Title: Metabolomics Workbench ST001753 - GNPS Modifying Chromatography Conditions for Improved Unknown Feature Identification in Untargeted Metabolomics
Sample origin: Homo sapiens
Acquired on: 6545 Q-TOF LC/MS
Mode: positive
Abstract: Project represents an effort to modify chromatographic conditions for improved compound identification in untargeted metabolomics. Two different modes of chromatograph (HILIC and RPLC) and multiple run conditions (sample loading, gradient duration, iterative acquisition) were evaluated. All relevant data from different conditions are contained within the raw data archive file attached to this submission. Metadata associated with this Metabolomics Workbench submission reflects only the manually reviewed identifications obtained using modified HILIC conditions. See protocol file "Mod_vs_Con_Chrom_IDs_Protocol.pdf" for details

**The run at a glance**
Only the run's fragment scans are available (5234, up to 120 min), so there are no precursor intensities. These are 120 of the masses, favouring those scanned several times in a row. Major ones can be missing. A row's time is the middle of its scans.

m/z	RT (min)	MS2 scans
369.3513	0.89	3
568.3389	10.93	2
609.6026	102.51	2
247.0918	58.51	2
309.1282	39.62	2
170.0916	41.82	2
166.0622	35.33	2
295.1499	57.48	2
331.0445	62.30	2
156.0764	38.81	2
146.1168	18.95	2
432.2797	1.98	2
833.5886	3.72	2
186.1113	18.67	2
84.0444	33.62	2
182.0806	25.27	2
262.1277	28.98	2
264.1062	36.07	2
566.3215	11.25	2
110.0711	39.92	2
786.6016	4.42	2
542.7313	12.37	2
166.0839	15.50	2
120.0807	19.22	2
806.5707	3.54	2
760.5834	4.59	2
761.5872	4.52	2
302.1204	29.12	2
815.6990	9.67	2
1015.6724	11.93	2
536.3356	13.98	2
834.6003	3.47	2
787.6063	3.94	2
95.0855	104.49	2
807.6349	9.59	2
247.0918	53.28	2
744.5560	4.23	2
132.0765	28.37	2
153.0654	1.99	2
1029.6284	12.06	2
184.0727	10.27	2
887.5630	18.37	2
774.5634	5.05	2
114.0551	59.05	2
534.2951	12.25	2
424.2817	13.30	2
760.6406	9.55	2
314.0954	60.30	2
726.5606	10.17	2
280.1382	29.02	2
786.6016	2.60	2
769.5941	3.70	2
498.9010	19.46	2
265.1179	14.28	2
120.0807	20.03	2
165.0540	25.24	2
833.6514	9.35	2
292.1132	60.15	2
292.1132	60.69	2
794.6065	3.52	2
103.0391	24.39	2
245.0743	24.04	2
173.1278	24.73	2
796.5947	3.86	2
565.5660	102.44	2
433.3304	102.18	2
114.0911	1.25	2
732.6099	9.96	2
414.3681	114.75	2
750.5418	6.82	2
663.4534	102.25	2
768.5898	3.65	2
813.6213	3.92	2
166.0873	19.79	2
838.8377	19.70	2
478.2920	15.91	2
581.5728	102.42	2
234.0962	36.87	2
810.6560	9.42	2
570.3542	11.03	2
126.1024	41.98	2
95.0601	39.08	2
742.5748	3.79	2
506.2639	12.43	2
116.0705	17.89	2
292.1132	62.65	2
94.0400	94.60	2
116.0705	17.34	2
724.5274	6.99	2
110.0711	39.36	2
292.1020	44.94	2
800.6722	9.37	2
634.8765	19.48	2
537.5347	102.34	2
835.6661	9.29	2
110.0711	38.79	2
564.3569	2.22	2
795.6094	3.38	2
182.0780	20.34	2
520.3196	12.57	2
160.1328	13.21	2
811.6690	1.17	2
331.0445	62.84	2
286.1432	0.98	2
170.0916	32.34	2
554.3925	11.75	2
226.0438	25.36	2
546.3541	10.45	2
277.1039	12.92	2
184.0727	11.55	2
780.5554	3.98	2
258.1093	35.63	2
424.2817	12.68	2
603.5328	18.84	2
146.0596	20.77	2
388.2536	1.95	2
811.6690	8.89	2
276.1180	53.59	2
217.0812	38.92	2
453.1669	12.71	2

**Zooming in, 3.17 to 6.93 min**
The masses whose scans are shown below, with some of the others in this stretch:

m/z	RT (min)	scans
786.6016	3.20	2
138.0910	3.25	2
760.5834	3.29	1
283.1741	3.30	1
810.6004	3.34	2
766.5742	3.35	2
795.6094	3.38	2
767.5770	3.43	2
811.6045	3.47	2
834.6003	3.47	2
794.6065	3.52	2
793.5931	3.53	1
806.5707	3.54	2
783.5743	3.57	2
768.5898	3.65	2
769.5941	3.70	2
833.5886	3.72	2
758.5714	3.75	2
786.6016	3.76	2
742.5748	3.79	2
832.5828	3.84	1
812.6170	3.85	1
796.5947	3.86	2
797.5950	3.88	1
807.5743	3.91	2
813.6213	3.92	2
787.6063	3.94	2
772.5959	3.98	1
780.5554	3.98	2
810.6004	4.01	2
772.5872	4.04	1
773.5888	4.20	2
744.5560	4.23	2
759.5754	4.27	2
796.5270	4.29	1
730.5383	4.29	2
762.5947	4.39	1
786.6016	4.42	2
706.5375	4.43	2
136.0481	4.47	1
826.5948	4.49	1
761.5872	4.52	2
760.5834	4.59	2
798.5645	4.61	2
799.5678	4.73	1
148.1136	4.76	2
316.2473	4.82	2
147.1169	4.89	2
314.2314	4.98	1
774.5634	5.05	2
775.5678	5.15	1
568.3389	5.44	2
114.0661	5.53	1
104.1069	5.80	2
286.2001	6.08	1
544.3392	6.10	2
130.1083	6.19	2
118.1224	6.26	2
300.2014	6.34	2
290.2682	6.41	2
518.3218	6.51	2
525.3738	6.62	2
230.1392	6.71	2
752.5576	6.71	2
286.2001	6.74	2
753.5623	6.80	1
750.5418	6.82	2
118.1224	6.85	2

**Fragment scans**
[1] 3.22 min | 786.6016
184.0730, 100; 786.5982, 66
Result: Fragments are those of a phosphatidylcholine. Mass fits PC 36:2, C44H84NO8P, as [M+H]+. Only the total of carbons and double bonds is known.
Peaks: 184.0730: C5H15NO4P+; 786.5982: precursor

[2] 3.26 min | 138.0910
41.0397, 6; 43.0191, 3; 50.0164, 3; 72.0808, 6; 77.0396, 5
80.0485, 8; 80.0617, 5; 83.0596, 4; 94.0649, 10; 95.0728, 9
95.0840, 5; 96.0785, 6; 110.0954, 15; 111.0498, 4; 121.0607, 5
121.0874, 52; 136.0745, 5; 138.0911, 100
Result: Ion formula probably C8H12NO+. The call may need more than this one scan.

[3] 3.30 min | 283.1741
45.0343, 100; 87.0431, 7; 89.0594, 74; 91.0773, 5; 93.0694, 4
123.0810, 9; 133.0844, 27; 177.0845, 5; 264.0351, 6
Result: Hexaethylene glycol, OCCOCCOCCOCCOCCOCCO or a close isomer (C12H26O7, [M+H]+). Confidence 0.94. Class: Organooxygen compounds.
Peaks: 45.0343: C2H5O+; 87.0431: C4H7O2+; 89.0594: C4H9O2+; 93.0694: C7H9+; 123.0810: C8H11O+
Possible structures for C12H26O7 [M+H]+ (probability): Hexaethylene glycol, OCCOCCOCCOCCOCCOCCO: 0.47; none of these: 0.53

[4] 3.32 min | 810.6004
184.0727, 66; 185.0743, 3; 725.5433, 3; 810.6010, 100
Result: phosphatidylcholine; PC 38:4; C46H84NO8P; [M+H]+. Only the total of carbons and double bonds is known.
Peaks: 184.0727: C5H15NO4P+; 725.5433: C42H78O7P+; 810.6010: precursor

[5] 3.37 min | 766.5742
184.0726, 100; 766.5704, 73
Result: Ion formula C44H81NO7P+; adduct and structure open. Confidence 0.93.
Peaks: 184.0726: C5H15NO4P+; 766.5704: precursor

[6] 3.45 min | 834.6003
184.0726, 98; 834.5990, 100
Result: Level 3: PC 40:6 | C48H84NO8P | [M+H]+.
Peaks: 184.0726: C5H15NO4P+; 834.5990: precursor

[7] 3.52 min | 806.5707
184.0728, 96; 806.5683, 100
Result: Lipid PC 38:6 (C46H80NO8P, [M+H]+); chains and positions are not fixed. Confidence 0.95.
Peaks: 184.0728: C5H15NO4P+; 806.5683: precursor

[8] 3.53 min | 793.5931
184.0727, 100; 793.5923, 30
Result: Likely the lipid PC O-38:6 (C46H82NO7P, [M+H]+). What was isolated is the M+1 isotope of that ion. Confidence 0.83.

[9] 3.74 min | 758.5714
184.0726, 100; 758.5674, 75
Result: Ion C42H81NO8P+, likely [M+H]+ of C42H80NO8P; structure open. Confidence 0.94. Class: Glycerophospholipids.
Peaks: 184.0726: C5H15NO4P+; 758.5674: precursor

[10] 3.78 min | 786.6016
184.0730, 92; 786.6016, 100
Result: Ion formula C44H85NO8P+; adduct and structure open. Confidence 1.00. Class: Glycerophospholipids.
Peaks: 184.0730: C5H15NO4P+; 786.6016: precursor

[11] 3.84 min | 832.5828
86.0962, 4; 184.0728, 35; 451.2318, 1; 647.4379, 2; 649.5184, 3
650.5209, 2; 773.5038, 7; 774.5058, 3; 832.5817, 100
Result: Ion formula probably C46H84NNaO8P+. Confidence 0.61.
Peaks: 86.0962: C5H12N+; 647.4379: C36H65NaO6P+; 650.5209: C37H74NNaO4P+; 773.5038: C43H75NaO8P+; 774.5058: C42H74NNaO8P+; 832.5817: precursor

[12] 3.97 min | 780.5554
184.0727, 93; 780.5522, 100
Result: Ion C44H79NO8P+, likely [M+H]+ of C44H78NO8P; structure open. Confidence 1.00. Class: Glycerophospholipids.
Peaks: 184.0727: C5H15NO4P+; 780.5522: precursor

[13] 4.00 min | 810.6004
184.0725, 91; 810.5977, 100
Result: Level 3: PC 38:4 | C46H84NO8P | [M+H]+.
Peaks: 184.0725: C5H15NO4P+; 810.5977: precursor

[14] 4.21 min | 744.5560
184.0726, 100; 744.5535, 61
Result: Ion formula probably C41H79NO8P+.
Peaks: 184.0726: C5H15NO4P+; 744.5535: precursor

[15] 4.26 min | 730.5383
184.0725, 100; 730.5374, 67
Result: Ion C40H77NO8P+, likely [M+H]+ of C40H76NO8P; structure open. Confidence 0.93.
Peaks: 184.0725: C5H15NO4P+; 730.5374: precursor

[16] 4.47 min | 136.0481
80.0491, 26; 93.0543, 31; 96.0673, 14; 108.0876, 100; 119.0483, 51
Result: Formula: undetermined. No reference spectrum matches.

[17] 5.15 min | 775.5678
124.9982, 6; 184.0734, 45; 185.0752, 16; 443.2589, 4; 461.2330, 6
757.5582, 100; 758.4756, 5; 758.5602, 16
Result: Tentatively the lipid PC 34:2;O (C42H80NO9P, [M+H]+). What was isolated is the M+1 isotope of that ion. Confidence 0.59.

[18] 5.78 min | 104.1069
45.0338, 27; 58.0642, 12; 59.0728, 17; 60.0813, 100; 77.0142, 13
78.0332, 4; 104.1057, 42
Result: [M]+ of C5H14NO; probably Choline, C[N+](C)(C)CCO or a near isomer. Confidence 0.86. Class: Organonitrogen compounds.
Peaks: 45.0338: C2H5O+; 58.0642: C3H8N+; 60.0813: C3H10N+; 104.1057: precursor
Possible structures for C5H14NO [M]+ (probability): Choline, C[N+](C)(C)CCO: 0.47; none of these: 0.53

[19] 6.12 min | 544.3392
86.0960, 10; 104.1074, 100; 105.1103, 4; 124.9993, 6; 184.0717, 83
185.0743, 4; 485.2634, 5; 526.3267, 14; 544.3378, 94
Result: Tentatively the lipid LPC 20:4 (C28H50NO7P, [M+H]+). Confidence 0.60.
Peaks: 86.0960: C5H12N+; 104.1074: C5H14NO+; 124.9993: C2H6O4P+; 485.2634: C25H42O7P+; 526.3267: C28H49NO6P+; 544.3378: precursor

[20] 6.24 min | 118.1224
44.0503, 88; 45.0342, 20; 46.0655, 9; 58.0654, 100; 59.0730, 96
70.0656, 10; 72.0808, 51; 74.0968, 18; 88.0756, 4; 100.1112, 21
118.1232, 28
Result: [M+H]+ of C6H15NO, probably N,N-Diethylethanolamine, CCN(CC)CCO. Confidence 0.80.
Peaks: 44.0503: C2H6N+; 45.0342: C2H5O+; 46.0655: C2H8N+; 58.0654: C3H8N+; 70.0656: C4H8N+; 72.0808: C4H10N+; 74.0968: C4H12N+; 88.0756: C4H10NO+; 100.1112: C6H14N+; 118.1232: precursor
Possible structures for C6H15NO [M+H]+ (probability): N,N-Diethylethanolamine, CCN(CC)CCO: 0.80; none of these: 0.20

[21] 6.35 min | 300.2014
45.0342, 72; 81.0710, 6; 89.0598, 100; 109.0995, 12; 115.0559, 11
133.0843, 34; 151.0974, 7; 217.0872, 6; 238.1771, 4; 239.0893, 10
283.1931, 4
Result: [M+NH4]+ of C12H26O7, probably Hexaethylene glycol, OCCOCCOCCOCCOCCOCCO. Confidence 0.89.
Peaks: 45.0342: C2H5O+; 89.0598: C4H9O2+ (piece *CCOCCO)
Possible structures for C12H26O7 [M+NH4]+ (probability): Hexaethylene glycol, OCCOCCOCCOCCOCCOCCO: 0.89; none of these: 0.11

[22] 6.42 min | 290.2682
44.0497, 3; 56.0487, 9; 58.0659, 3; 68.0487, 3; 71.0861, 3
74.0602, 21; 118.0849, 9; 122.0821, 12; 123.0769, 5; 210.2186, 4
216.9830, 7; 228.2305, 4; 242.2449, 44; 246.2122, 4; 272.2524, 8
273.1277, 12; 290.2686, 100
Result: Ion formula probably C16H36NO3+. A better scan would help confirm this.

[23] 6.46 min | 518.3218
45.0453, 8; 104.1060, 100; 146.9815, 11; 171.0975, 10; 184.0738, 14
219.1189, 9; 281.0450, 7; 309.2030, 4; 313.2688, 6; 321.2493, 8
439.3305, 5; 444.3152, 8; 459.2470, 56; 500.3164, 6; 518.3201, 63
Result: Tentatively the lipid LPC 16:0 (C24H50NO7P, [M+Na]+). Confidence 0.52.
Peaks: 104.1060: C5H14NO+; 146.9815: C2H5NaO4P+; 309.2030: C16H30NaO4+; 459.2470: C21H41NaO7P+; 518.3201: precursor

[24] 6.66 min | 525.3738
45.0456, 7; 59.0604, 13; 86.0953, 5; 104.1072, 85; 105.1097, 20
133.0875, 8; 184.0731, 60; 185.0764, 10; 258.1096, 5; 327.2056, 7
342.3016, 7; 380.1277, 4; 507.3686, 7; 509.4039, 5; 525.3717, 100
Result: Ion formula C26H55NO7P+; adduct and structure open. Confidence 0.96. Class: Glycerophospholipids. What was isolated is the M+1 isotope of that ion.

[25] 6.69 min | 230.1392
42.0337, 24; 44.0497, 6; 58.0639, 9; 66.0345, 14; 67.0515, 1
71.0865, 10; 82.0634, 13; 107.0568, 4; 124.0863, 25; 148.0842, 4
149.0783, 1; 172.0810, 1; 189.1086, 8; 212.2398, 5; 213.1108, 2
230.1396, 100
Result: Ion formula C12H16N5+; adduct and structure open. A better scan would help confirm this. Confidence 0.94.
Peaks: 42.0337: C2H4N+; 44.0497: C2H6N+; 66.0345: C4H4N+; 124.0863: C6H10N3+; 230.1396: precursor

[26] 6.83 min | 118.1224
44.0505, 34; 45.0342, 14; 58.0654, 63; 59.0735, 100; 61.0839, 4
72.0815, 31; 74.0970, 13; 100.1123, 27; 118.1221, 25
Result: [M+H]+ of C6H15NO, probably N,N-Diethylethanolamine, CCN(CC)CCO. Confidence 0.80.
Peaks: 45.0342: C2H5O+; 58.0654: C3H8N+; 72.0815: C4H10N+; 74.0970: C4H12N+; 100.1123: C6H14N+; 118.1221: precursor
Possible structures for C6H15NO [M+H]+ (probability): N,N-Diethylethanolamine, CCN(CC)CCO: 0.80; none of these: 0.20

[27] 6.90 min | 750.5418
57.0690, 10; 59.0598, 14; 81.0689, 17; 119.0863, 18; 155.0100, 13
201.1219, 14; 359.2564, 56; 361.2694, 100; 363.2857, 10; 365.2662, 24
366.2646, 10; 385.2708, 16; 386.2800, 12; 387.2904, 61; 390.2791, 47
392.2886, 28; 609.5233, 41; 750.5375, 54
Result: Ion formula C43H77NO7P+; adduct and structure open. Confidence 0.99. Class: Glycerophospholipids.
Peaks: 57.0690: C4H9+; 81.0689: C6H9+; 155.0100: C3H8O5P+; 359.2564: C23H35O3+; 365.2662: C22H37O4+; 366.2646: C21H36NO4+; 386.2800: C21H41NO3P+; 387.2904: C25H39O3+; 390.2791: C27H36NO+; 609.5233: C41H69O3+; 750.5375: precursor

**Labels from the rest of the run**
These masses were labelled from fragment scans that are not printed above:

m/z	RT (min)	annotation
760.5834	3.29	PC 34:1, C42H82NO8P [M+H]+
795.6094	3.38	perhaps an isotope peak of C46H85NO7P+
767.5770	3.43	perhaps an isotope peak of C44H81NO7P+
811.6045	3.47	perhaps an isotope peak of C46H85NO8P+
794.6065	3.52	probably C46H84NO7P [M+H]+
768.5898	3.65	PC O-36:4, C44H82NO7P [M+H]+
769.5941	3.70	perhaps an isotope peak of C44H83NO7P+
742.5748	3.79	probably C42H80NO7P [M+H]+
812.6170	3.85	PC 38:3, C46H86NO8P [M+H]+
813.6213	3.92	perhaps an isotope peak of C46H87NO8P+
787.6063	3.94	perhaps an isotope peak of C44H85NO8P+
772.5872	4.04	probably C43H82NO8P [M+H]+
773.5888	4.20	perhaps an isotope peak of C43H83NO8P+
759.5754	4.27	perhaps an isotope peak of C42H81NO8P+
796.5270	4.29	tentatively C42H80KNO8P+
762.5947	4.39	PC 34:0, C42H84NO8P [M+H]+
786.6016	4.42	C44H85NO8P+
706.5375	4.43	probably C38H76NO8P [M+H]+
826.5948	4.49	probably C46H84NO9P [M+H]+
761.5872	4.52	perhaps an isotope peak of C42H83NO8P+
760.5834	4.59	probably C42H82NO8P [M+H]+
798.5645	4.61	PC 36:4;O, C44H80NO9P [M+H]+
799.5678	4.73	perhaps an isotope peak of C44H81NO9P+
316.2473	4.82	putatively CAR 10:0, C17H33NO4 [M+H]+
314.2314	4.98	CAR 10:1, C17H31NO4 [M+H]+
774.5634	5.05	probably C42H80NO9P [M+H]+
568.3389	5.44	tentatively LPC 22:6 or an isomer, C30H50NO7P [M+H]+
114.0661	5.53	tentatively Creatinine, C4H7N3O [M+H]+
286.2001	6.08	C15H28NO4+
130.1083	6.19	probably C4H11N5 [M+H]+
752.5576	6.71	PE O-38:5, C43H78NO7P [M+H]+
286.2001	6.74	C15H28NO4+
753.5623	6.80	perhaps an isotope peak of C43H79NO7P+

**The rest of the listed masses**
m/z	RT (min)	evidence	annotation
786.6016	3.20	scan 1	PC 36:2, C44H84NO8P [M+H]+
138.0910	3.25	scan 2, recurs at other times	tentatively C8H12NO+ (perhaps background, or a peak's tail)
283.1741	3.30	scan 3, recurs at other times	Hexaethylene glycol or an isomer, C12H26O7 [M+H]+, usually a lab contaminant (perhaps background, or a peak's tail)
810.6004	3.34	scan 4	PC 38:4, C46H84NO8P [M+H]+
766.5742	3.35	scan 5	C44H81NO7P+
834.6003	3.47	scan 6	PC 40:6, C48H84NO8P [M+H]+
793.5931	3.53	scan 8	perhaps an isotope peak of C46H83NO7P+
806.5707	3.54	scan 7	PC 38:6, C46H80NO8P [M+H]+
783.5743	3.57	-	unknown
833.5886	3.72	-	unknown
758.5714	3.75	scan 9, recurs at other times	probably C42H80NO8P [M+H]+ (perhaps background, or a peak's tail)
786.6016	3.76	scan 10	C44H85NO8P+
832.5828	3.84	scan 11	tentatively C46H84NNaO8P+
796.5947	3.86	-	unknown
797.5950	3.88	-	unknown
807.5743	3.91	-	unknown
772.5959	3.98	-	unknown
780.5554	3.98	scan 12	probably C44H78NO8P [M+H]+
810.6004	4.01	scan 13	PC 38:4, C46H84NO8P [M+H]+
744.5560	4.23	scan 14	tentatively C41H79NO8P+
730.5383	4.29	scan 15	probably C40H76NO8P [M+H]+
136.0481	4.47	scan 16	unknown
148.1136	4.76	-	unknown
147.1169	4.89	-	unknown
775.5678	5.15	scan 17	perhaps an isotope peak of C42H81NO9P+
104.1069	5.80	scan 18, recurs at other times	likely Choline or an isomer, C5H14NO [M]+ (perhaps background, or a peak's tail)
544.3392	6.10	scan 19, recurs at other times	tentatively LPC 20:4, C28H50NO7P [M+H]+ (perhaps background, or a peak's tail)
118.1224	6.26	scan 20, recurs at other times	likely N,N-Diethylethanolamine, C6H15NO [M+H]+, usually a lab contaminant (perhaps background, or a peak's tail)
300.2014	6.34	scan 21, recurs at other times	likely Hexaethylene glycol, C12H26O7 [M+NH4]+, usually a lab contaminant (perhaps background, or a peak's tail)
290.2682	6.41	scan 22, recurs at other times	tentatively C16H36NO3+ (perhaps background, or a peak's tail)
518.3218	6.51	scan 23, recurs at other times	tentatively LPC 16:0, C24H50NO7P [M+Na]+ (perhaps background, or a peak's tail)
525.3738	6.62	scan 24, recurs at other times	perhaps an isotope peak of C26H55NO7P+ (perhaps background, or a peak's tail)
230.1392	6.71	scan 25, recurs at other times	probably C12H16N5+ (perhaps background, or a peak's tail)
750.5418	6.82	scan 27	C43H77NO7P+
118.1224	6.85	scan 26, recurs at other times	likely N,N-Diethylethanolamine, C6H15NO [M+H]+, usually a lab contaminant (perhaps background, or a peak's tail)